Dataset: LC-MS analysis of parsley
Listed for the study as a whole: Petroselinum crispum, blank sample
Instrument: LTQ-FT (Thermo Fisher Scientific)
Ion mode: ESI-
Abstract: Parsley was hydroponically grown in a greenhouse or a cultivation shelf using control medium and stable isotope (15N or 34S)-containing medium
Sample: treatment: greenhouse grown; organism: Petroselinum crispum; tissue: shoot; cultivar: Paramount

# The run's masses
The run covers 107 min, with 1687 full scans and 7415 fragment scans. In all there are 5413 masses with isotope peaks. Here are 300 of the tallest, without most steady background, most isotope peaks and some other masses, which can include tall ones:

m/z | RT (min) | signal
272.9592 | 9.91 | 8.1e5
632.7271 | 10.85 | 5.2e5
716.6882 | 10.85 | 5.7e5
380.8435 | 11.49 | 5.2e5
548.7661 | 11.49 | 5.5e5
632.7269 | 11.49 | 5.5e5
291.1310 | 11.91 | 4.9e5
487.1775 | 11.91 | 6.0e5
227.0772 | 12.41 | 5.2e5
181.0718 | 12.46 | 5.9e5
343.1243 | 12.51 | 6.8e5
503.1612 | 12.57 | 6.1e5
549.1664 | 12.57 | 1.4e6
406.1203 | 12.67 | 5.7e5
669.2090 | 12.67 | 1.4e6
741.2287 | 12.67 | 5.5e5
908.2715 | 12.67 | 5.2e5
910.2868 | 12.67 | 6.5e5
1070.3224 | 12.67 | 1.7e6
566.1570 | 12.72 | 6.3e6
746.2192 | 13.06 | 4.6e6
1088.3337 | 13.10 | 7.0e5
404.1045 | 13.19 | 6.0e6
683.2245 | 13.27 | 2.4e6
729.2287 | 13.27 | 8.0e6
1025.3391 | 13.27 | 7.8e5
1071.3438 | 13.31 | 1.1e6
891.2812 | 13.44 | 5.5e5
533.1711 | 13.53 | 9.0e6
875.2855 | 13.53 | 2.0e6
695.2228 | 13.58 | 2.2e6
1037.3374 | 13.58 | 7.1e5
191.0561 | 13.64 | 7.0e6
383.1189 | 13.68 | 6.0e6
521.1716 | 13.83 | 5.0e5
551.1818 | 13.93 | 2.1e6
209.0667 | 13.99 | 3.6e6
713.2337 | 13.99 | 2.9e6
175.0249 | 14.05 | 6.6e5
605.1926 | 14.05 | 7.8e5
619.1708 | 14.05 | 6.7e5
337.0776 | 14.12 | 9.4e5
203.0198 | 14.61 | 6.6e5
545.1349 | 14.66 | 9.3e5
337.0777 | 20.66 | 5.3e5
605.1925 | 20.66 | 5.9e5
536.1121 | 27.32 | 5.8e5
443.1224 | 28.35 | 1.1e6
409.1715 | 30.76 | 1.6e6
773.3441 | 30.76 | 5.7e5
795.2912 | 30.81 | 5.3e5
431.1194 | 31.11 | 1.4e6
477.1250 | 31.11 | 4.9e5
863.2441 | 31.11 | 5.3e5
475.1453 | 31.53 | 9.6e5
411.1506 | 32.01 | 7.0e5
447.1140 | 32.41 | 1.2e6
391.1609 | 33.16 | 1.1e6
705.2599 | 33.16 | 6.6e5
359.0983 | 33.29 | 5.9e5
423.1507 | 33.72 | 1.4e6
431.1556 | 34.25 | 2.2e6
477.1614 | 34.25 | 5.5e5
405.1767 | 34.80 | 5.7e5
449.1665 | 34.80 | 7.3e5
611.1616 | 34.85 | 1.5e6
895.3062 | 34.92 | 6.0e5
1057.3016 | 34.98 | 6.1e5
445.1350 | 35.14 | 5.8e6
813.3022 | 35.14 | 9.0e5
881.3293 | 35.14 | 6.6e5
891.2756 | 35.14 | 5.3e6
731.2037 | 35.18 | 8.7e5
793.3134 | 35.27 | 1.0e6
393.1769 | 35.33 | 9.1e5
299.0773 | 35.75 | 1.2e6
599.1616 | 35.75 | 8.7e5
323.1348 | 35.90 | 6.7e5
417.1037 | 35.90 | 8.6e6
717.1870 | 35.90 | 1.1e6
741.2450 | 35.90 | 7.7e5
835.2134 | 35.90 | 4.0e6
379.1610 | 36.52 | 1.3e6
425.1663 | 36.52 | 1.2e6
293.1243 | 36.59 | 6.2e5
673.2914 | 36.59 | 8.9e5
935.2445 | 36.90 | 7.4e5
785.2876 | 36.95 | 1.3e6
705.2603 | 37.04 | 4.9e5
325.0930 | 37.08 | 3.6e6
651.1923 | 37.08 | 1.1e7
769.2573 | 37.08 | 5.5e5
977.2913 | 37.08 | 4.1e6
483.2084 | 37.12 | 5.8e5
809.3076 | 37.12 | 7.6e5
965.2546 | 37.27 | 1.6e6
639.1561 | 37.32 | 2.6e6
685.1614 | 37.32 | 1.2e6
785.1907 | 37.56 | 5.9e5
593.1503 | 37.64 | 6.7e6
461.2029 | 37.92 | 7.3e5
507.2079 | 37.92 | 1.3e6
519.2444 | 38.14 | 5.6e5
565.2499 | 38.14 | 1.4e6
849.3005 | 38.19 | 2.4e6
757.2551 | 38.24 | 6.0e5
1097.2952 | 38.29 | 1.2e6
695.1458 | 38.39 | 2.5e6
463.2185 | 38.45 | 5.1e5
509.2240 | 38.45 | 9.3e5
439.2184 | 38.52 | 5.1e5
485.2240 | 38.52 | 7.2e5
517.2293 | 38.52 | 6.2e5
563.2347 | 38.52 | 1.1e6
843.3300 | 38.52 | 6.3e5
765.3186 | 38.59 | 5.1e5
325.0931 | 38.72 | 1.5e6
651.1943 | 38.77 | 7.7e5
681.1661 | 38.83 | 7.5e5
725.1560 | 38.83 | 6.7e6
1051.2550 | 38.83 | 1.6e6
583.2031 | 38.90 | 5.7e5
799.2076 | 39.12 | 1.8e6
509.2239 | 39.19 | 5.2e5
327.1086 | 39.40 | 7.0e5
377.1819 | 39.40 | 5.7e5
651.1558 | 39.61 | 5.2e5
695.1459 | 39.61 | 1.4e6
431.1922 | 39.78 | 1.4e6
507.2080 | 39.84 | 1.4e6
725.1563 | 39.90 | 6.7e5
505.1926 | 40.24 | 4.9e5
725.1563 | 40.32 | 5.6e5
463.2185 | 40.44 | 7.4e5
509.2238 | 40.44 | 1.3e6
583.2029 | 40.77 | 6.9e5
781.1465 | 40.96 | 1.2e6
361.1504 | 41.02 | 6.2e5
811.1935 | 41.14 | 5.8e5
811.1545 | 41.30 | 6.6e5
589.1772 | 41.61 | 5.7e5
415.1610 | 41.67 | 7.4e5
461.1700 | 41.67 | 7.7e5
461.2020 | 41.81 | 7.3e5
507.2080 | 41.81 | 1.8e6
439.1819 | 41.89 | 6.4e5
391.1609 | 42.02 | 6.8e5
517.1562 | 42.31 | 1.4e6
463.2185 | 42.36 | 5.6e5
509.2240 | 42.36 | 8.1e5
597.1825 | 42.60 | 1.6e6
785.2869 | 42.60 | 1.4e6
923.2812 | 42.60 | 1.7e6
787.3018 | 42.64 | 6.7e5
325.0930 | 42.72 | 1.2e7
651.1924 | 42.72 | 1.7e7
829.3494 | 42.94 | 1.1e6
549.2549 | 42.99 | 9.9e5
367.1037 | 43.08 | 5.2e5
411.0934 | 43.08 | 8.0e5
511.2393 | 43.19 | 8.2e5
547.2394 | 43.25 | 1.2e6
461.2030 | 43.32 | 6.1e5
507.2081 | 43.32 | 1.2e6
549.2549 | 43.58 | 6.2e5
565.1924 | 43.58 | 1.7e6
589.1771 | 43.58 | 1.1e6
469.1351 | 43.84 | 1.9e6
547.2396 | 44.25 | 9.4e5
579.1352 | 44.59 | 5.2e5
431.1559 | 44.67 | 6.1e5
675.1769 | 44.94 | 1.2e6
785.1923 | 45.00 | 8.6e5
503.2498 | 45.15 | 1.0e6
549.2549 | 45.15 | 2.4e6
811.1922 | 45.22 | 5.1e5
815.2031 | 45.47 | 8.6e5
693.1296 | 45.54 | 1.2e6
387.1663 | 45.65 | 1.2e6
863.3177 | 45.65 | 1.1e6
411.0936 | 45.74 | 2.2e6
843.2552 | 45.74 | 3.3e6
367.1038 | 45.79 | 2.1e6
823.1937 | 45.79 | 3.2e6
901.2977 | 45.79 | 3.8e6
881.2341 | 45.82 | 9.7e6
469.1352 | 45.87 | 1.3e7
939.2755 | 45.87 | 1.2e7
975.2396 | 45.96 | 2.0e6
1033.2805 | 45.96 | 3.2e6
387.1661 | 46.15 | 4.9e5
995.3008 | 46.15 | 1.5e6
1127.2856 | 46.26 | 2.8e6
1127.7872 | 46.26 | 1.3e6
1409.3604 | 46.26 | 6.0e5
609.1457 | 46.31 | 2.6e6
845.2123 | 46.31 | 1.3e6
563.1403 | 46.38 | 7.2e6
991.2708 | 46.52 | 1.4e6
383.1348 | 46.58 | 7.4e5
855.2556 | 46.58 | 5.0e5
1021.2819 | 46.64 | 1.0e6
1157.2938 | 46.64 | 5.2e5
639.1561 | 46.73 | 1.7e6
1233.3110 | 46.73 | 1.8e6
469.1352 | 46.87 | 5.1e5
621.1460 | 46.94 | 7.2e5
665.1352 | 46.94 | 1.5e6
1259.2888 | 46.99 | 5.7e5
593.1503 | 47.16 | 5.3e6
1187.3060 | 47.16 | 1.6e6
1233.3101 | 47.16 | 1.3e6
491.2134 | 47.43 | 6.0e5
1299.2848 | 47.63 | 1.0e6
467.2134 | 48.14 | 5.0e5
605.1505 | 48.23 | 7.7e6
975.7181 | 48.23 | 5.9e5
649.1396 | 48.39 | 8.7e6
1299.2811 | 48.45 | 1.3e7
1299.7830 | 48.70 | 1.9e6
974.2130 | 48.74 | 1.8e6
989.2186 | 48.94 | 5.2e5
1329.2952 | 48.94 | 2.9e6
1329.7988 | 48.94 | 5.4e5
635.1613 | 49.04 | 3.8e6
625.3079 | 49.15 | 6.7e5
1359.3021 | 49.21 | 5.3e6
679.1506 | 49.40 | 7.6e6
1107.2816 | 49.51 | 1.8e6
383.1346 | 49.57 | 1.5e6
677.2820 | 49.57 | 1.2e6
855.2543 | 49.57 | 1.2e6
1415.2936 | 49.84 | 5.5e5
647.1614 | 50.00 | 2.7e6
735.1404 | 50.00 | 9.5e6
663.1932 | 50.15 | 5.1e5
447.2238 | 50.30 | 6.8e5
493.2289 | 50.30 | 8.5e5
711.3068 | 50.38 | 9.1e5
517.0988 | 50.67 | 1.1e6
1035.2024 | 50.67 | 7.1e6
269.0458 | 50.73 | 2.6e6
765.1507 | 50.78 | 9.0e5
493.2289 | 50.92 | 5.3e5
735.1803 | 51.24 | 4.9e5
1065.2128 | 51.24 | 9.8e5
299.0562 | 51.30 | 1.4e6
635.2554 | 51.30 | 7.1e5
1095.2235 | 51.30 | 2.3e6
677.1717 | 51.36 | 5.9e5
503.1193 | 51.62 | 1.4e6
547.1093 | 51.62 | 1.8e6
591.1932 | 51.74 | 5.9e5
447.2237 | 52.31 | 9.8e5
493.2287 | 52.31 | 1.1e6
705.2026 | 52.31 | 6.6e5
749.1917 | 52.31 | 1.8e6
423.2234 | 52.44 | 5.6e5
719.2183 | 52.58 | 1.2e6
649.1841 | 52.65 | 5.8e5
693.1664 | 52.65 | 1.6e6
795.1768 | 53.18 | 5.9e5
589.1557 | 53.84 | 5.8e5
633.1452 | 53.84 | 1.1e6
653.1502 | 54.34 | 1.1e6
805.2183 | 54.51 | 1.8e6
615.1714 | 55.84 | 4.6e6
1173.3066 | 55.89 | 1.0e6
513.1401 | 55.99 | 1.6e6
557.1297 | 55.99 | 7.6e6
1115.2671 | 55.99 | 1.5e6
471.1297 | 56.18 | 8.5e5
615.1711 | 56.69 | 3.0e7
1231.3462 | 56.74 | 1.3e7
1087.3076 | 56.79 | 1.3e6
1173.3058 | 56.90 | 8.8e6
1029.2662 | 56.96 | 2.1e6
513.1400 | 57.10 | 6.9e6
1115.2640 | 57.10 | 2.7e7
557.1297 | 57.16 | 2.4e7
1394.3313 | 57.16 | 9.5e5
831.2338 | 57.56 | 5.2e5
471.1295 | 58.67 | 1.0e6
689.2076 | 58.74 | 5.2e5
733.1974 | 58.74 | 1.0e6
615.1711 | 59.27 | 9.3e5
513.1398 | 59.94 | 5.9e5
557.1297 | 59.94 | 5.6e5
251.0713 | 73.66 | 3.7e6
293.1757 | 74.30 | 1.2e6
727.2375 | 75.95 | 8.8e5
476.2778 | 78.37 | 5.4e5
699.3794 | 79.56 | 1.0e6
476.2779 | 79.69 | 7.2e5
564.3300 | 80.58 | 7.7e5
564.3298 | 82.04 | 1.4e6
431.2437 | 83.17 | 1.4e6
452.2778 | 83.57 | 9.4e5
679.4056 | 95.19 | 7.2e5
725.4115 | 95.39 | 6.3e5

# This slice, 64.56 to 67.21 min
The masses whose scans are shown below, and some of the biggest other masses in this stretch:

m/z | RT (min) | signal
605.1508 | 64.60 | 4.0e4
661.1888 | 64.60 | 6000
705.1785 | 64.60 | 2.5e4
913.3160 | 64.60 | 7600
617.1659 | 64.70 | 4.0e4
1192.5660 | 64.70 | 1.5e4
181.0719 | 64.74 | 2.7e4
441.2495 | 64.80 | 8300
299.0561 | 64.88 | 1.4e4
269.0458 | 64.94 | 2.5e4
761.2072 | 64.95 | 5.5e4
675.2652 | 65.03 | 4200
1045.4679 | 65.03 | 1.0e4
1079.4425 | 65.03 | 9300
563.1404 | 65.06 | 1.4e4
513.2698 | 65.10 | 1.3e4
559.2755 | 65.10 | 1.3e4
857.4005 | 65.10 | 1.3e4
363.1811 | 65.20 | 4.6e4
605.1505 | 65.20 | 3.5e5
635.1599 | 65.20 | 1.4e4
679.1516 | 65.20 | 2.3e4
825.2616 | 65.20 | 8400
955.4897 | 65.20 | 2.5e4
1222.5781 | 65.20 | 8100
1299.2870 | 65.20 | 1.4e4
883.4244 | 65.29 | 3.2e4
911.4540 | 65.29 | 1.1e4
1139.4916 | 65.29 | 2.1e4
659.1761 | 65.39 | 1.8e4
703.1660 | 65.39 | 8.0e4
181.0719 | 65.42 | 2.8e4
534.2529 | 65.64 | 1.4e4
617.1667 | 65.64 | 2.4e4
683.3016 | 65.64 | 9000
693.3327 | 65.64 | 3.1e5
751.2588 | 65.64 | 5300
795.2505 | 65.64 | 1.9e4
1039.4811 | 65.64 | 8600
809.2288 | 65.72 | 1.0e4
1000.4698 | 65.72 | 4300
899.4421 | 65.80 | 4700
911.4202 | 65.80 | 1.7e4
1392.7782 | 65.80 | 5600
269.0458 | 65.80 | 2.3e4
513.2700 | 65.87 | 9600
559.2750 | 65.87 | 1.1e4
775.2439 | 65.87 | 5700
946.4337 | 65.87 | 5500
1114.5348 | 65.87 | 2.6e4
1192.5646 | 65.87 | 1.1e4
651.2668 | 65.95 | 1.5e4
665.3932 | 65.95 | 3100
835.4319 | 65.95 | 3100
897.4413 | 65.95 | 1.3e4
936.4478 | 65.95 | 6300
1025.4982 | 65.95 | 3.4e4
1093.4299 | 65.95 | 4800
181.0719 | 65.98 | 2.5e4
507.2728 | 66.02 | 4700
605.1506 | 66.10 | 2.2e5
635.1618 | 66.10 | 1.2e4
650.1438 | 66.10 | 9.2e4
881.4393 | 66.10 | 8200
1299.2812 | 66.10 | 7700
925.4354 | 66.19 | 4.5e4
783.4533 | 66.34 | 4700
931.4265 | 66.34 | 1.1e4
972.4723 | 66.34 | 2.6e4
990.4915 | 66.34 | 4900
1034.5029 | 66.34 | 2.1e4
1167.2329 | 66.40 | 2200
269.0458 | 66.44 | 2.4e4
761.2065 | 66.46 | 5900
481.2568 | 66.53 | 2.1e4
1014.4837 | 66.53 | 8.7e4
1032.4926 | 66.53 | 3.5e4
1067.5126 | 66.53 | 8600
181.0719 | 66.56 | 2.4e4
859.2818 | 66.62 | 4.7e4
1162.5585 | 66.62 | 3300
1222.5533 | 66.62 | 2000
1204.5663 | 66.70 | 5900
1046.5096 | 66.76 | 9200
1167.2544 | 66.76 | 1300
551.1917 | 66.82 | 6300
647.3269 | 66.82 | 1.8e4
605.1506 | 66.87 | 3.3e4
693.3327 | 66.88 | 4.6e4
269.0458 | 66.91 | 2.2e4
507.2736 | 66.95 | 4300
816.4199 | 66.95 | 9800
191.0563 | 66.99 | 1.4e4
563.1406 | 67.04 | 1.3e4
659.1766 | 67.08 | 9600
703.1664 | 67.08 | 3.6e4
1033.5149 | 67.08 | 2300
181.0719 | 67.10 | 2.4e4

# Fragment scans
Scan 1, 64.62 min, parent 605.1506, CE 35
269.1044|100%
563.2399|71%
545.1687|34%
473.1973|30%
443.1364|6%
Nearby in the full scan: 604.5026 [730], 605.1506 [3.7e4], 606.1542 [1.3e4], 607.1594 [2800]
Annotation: Ion formula probably C28H29O15-. This scan alone may not settle the call.

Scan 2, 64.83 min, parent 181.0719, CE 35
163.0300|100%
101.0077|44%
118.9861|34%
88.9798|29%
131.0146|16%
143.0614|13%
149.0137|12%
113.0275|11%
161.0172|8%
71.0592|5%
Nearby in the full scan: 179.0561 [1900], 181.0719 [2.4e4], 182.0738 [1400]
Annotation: Ion formula probably C6H13O6-. Some main peaks are unassigned, so the spectrum may be mixed.

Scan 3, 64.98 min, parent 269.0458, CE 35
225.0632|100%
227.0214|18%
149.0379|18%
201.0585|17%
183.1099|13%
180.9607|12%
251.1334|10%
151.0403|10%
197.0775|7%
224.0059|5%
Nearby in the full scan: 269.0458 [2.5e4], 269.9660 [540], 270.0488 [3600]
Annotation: The ion is C15H9O5-. This scan alone may not settle the call. Some main peaks are unassigned, so the spectrum may be mixed.

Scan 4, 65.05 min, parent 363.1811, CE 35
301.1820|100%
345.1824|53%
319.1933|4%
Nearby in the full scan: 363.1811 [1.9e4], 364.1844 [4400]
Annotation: The ion is C20H27O6-.
Peaks: 301.1820 = C19H25O3- loss of CH2O3

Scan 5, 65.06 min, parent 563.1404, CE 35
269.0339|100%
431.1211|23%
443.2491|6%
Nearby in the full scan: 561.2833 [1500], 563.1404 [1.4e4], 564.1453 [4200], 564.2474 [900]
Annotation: The ion is C26H27O14-. This scan alone may not settle the call. Some main peaks are unassigned, so the spectrum may be mixed.

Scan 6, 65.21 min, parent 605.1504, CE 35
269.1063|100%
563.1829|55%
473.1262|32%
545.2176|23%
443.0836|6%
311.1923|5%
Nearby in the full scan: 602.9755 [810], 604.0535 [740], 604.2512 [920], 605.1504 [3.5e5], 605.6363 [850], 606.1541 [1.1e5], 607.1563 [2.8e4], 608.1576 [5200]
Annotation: Ion formula probably C28H29O15-. This scan alone may not settle the call. Some main peaks are unassigned, so the spectrum may be mixed.

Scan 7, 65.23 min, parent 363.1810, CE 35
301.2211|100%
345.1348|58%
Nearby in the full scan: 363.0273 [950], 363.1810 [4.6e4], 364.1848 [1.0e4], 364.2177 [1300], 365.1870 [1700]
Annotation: Ion formula probably C20H27O6-. Some main peaks are unassigned, so the spectrum may be mixed.

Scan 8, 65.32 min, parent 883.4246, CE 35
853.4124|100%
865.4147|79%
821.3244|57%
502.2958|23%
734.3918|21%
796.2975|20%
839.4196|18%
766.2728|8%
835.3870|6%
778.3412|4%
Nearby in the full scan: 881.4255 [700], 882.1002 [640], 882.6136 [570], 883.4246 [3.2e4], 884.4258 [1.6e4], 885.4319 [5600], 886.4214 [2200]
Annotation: Mass differences fit H2O to 865.4147, CH2O to 853.4124. No formula scored well. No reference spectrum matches.

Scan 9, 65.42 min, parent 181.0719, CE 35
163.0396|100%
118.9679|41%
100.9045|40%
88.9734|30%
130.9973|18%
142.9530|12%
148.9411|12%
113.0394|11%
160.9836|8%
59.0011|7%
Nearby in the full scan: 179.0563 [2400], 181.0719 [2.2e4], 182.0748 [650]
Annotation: Ion formula probably C6H13O6-. Some main peaks are unassigned, so the spectrum may be mixed.

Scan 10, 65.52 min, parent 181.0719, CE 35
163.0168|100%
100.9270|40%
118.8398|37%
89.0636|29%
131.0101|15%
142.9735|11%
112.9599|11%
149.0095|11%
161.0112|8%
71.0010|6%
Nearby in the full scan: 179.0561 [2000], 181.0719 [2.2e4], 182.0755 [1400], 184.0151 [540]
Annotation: Ion formula probably C6H13O6-. Some main peaks are unassigned, so the spectrum may be mixed.

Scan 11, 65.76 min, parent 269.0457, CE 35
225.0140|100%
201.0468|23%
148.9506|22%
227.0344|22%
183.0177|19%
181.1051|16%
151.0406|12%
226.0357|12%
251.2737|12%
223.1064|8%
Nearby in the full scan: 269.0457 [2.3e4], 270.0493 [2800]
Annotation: Ion formula probably C15H9O5-. May be an in-source fragment. Some main peaks are unassigned, so the spectrum may be mixed.

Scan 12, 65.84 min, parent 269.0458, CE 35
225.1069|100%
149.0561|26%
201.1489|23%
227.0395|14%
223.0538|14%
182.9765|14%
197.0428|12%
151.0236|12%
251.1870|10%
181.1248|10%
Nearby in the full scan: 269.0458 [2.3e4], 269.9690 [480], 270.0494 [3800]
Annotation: Ion formula probably C15H9O5-. This scan alone may not settle the call. Some main peaks are unassigned, so the spectrum may be mixed.

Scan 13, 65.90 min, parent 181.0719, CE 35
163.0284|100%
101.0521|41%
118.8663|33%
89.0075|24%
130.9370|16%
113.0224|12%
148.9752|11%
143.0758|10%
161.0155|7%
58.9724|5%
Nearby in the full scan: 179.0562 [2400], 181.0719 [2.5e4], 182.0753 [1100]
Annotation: Ion formula probably C6H13O6-. Some main peaks are unassigned, so the spectrum may be mixed.

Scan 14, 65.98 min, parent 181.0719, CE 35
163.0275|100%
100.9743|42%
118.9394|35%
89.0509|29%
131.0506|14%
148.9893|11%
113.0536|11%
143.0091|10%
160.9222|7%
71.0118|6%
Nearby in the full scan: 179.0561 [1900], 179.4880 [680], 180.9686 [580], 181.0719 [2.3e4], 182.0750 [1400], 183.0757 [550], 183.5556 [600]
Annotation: Ion formula probably C6H13O6-. Some main peaks are unassigned, so the spectrum may be mixed.

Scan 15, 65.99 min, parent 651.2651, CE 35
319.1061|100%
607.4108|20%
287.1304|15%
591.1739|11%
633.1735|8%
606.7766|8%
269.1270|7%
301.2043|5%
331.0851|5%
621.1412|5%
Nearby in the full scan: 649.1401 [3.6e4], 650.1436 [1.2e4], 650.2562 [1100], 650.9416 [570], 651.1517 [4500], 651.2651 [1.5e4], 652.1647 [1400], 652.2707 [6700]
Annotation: Ion formula probably C32H43O14-. This scan alone may not settle the call.

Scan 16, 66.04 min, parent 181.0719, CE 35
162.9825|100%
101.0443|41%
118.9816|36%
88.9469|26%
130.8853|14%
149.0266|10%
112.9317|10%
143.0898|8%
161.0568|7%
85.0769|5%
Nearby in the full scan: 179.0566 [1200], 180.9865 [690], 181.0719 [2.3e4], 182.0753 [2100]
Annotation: Ion formula probably C6H13O6-. This scan alone may not settle the call. Some main peaks are unassigned, so the spectrum may be mixed.

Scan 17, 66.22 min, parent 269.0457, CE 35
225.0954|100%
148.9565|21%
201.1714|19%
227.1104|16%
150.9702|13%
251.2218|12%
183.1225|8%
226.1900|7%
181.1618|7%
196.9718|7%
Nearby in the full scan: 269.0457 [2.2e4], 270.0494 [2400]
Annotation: Ion formula probably C15H9O5-. This scan alone may not settle the call. Some main peaks are unassigned, so the spectrum may be mixed.

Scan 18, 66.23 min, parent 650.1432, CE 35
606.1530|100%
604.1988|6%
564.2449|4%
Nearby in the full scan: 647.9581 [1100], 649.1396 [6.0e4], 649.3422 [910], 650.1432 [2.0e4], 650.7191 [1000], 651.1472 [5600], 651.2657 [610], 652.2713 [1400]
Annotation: Mass differences fit CO2 to 606.1530. Formula candidates: C21H32NO22-, score 0.13. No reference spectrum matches.

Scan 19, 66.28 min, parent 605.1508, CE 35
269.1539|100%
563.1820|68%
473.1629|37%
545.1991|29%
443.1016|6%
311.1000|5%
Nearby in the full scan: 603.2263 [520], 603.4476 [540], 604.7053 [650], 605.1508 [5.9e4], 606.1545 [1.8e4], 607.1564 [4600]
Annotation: Ion formula probably C28H29O15-. This scan alone may not settle the call. Some main peaks are unassigned, so the spectrum may be mixed.

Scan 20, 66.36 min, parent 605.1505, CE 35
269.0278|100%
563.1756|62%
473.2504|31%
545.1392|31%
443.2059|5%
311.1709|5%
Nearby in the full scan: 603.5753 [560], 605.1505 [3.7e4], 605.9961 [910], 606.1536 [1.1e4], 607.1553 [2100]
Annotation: Ion formula probably C28H29O15-. This scan alone may not settle the call. Some main peaks are unassigned, so the spectrum may be mixed.

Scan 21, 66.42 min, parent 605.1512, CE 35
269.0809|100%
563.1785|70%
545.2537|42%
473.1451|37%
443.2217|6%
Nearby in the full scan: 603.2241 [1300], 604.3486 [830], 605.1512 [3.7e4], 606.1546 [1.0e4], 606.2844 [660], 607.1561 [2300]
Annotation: Ion formula probably C28H29O15-.
Peaks: 269.0809 = C16H13O4-; 473.1451 = C24H25O10-

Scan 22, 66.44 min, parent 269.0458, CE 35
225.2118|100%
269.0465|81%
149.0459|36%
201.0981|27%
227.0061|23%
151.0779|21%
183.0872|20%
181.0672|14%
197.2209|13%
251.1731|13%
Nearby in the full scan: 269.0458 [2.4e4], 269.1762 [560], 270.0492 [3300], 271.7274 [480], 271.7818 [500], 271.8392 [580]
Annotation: Ion formula probably C15H9O5-. This scan alone may not settle the call. Some main peaks are unassigned, so the spectrum may be mixed.

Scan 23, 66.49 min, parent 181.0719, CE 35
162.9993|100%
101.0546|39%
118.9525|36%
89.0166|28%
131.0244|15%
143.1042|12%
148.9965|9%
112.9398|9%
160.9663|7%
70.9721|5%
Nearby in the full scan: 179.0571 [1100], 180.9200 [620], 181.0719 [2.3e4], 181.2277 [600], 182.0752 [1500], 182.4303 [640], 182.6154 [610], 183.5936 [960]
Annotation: Ion formula probably C6H13O6-. This scan alone may not settle the call. Some main peaks are unassigned, so the spectrum may be mixed.

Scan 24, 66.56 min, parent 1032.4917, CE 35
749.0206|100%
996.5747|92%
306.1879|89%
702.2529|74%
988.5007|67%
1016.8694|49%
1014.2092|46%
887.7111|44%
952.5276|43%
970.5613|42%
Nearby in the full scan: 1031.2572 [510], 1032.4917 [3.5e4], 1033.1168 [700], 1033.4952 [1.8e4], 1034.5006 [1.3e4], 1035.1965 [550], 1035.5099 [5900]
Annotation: Mass differences fit CO2 to 988.5007. No formula scored well. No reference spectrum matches.

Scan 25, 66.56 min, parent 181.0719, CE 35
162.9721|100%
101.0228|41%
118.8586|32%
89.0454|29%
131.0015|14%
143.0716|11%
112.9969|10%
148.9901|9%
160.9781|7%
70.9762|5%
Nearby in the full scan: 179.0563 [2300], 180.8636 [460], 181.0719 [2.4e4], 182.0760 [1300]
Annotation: Ion formula probably C6H13O6-. Some main peaks are unassigned, so the spectrum may be mixed.

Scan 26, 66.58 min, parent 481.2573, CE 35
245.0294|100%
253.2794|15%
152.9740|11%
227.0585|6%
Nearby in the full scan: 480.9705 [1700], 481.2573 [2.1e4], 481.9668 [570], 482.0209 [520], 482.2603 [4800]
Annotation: Ion formula probably C22H42O9P-.

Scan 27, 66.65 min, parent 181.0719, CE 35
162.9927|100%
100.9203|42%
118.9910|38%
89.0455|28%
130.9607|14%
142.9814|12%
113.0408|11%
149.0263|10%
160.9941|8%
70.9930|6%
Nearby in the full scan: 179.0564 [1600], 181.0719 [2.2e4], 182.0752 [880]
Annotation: Ion formula probably C6H13O6-. This scan alone may not settle the call. Some main peaks are unassigned, so the spectrum may be mixed.

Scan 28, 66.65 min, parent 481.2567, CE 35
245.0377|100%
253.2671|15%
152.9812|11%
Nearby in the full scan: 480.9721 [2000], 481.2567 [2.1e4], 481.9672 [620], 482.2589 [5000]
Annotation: Probably LPG 16:1, C22H43O9P, as [M-H]-.
Peaks: 245.0377 = C13H10O3P-

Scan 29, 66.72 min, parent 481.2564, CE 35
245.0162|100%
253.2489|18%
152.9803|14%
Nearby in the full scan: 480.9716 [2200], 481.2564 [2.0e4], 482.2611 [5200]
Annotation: Ion formula probably C22H42O9P-. This scan alone may not settle the call.

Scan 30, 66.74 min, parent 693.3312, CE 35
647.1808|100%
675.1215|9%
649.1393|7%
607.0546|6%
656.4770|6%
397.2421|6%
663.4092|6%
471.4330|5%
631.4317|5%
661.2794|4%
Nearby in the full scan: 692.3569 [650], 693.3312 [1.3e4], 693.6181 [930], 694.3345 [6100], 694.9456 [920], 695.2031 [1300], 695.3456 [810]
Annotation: Ion formula probably C32H53O16-. This scan alone may not settle the call. Some main peaks are unassigned, so the spectrum may be mixed.

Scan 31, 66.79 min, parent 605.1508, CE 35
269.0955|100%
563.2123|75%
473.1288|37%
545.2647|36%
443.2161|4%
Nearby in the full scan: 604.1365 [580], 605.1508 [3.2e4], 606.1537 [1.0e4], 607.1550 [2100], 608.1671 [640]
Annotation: The ion is C28H29O15-. This scan alone may not settle the call.

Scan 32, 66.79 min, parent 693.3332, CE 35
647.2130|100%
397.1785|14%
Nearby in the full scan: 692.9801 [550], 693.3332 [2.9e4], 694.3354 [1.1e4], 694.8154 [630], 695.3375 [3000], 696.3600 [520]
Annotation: Ion formula probably C32H53O16-. This scan alone may not settle the call. Some main peaks are unassigned, so the spectrum may be mixed.

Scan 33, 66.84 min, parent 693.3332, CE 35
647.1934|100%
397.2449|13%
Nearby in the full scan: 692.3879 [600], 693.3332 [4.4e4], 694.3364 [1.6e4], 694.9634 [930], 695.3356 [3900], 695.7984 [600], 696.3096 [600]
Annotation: Ion formula probably C32H53O16-. This scan alone may not settle the call. Some main peaks are unassigned, so the spectrum may be mixed.

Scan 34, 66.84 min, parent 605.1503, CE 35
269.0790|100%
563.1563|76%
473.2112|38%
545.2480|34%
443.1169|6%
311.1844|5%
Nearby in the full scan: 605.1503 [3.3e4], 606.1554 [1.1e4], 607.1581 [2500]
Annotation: The ion is C28H29O15-. This scan alone may not settle the call. Some main peaks are unassigned, so the spectrum may be mixed.

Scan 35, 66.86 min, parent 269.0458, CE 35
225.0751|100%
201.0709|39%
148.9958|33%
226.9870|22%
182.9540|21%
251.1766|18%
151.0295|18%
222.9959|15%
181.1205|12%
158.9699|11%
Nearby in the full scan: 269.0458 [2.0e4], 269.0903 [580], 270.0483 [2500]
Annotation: Ion formula probably C15H9O5-. May be an in-source fragment. Some main peaks are unassigned, so the spectrum may be mixed.

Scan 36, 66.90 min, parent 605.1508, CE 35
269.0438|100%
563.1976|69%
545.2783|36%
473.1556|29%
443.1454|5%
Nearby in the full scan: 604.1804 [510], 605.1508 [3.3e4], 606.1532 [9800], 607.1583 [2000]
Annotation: Ion formula probably C28H29O15-. This scan alone may not settle the call. Some main peaks are unassigned, so the spectrum may be mixed.

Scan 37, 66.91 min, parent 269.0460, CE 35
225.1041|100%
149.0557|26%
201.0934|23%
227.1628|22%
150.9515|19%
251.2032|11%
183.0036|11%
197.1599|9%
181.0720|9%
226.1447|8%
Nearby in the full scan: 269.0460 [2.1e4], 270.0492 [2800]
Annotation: Ion formula probably C15H9O5-. May be an in-source fragment. Some main peaks are unassigned, so the spectrum may be mixed.

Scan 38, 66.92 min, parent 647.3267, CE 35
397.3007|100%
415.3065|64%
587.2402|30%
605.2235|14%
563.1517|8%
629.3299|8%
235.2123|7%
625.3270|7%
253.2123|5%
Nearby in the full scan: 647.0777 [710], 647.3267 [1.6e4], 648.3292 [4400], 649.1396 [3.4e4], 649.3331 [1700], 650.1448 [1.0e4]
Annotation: Ion formula probably C31H51O14-. This ion alone may not settle the call.

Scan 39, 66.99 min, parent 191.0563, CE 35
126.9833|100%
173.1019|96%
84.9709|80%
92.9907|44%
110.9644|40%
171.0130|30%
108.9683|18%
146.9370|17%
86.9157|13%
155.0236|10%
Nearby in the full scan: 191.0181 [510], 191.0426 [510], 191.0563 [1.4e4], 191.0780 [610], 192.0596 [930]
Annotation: Ion formula probably C7H11O6-. This scan alone may not settle the call. Some main peaks are unassigned, so the spectrum may be mixed.

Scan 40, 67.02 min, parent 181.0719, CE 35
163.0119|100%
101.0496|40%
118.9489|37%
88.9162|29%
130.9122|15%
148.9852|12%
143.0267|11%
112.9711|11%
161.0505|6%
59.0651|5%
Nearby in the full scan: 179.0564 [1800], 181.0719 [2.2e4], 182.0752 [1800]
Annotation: Ion formula probably C6H13O6-. This scan alone may not settle the call. Some main peaks are unassigned, so the spectrum may be mixed.

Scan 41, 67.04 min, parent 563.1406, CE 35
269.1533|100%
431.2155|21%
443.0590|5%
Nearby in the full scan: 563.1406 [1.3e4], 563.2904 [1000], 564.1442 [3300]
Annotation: Ion formula probably C26H27O14-. This scan alone may not settle the call.

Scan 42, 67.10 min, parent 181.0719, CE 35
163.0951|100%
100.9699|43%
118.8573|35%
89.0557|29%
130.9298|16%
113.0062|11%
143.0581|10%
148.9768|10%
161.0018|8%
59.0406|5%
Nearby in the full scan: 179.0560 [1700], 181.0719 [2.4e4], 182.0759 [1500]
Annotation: Ion formula probably C6H13O6-. This scan alone may not settle the call. Some main peaks are unassigned, so the spectrum may be mixed.

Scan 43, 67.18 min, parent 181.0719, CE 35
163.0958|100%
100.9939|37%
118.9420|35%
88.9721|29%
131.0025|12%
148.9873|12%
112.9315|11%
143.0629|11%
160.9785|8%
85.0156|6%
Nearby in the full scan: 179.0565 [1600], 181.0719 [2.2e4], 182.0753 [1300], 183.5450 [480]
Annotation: Ion formula probably C6H13O6-. This scan alone may not settle the call. Some main peaks are unassigned, so the spectrum may be mixed.

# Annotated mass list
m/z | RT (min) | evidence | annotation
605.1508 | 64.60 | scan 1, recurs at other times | tentatively C28H29O15- (perhaps background, or a peak's tail)
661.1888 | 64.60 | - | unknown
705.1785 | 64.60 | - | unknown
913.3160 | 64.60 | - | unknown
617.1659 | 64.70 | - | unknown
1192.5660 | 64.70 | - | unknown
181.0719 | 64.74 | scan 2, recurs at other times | tentatively C6H13O6- (the spectrum may be mixed) (perhaps background, or a peak's tail)
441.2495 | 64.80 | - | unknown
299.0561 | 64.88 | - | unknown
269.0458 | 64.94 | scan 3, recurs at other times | probably C15H9O5- (the spectrum may be mixed) (perhaps background, or a peak's tail)
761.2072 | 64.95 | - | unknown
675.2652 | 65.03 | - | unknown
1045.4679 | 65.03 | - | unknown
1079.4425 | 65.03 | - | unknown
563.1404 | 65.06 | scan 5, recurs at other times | probably C26H27O14- (the spectrum may be mixed) (perhaps background, or a peak's tail)
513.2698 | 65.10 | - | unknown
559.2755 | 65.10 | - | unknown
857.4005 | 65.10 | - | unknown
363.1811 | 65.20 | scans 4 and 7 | C20H27O6-
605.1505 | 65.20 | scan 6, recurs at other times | tentatively C28H29O15- (the spectrum may be mixed) (perhaps background, or a peak's tail)
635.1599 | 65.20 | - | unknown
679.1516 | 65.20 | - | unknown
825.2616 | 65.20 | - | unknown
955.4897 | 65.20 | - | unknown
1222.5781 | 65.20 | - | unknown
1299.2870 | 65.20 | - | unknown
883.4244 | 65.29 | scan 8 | unknown
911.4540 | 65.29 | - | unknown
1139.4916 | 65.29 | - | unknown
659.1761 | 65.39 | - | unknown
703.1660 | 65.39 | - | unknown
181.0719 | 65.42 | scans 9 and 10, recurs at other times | tentatively C6H13O6- (the spectrum may be mixed) (perhaps background, or a peak's tail)
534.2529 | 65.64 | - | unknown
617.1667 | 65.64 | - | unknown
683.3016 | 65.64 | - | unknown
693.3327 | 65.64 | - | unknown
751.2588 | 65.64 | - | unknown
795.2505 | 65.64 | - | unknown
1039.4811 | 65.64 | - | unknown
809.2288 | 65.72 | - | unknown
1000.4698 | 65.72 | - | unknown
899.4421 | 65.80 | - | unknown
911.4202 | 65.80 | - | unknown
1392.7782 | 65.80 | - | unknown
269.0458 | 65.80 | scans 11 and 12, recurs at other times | tentatively C15H9O5- (the spectrum may be mixed) (perhaps background, or a peak's tail)
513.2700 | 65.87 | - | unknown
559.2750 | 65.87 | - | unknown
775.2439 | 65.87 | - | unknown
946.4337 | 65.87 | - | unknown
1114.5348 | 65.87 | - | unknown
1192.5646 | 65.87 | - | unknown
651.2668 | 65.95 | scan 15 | tentatively C32H43O14-
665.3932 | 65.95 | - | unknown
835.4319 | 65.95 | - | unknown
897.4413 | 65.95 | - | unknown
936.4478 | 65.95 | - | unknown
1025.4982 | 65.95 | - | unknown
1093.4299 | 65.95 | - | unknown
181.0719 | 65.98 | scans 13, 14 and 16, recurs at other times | tentatively C6H13O6- (the spectrum may be mixed) (perhaps background, or a peak's tail)
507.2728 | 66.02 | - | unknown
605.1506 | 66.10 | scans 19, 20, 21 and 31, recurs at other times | tentatively C28H29O15- (the spectrum may be mixed) (perhaps background, or a peak's tail)
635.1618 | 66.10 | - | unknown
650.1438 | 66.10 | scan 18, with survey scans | probably an isotope peak of 649.1396
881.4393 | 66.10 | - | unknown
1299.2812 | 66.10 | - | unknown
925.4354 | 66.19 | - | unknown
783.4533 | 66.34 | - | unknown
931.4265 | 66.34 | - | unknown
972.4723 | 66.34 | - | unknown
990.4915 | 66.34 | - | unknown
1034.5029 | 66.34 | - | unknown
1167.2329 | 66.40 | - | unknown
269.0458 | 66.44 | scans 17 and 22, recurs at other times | tentatively C15H9O5- (the spectrum may be mixed) (perhaps background, or a peak's tail)
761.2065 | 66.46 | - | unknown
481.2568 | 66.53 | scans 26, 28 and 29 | likely LPG 16:1, C22H43O9P [M-H]-
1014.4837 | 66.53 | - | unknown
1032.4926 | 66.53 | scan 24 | unknown
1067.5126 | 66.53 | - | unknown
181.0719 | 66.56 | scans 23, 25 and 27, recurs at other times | tentatively C6H13O6- (the spectrum may be mixed) (perhaps background, or a peak's tail)
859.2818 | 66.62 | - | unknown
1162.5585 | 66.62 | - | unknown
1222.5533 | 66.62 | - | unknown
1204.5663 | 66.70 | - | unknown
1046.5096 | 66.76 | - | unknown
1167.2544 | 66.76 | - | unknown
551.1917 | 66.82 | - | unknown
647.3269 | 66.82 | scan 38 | tentatively C31H51O14-
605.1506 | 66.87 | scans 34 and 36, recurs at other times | probably C28H29O15- (the spectrum may be mixed) (perhaps background, or a peak's tail)
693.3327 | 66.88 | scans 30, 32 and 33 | tentatively C32H53O16- (the spectrum may be mixed)
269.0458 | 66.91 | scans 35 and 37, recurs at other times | tentatively C15H9O5- (the spectrum may be mixed) (perhaps background, or a peak's tail)
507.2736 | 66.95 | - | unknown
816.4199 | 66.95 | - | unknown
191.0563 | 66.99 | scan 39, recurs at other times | tentatively C7H11O6- (the spectrum may be mixed) (perhaps background, or a peak's tail)
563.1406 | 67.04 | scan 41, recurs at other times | tentatively C26H27O14- (perhaps background, or a peak's tail)
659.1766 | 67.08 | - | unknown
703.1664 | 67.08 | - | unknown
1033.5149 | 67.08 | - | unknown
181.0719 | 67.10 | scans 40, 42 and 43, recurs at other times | tentatively C6H13O6- (the spectrum may be mixed) (perhaps background, or a peak's tail)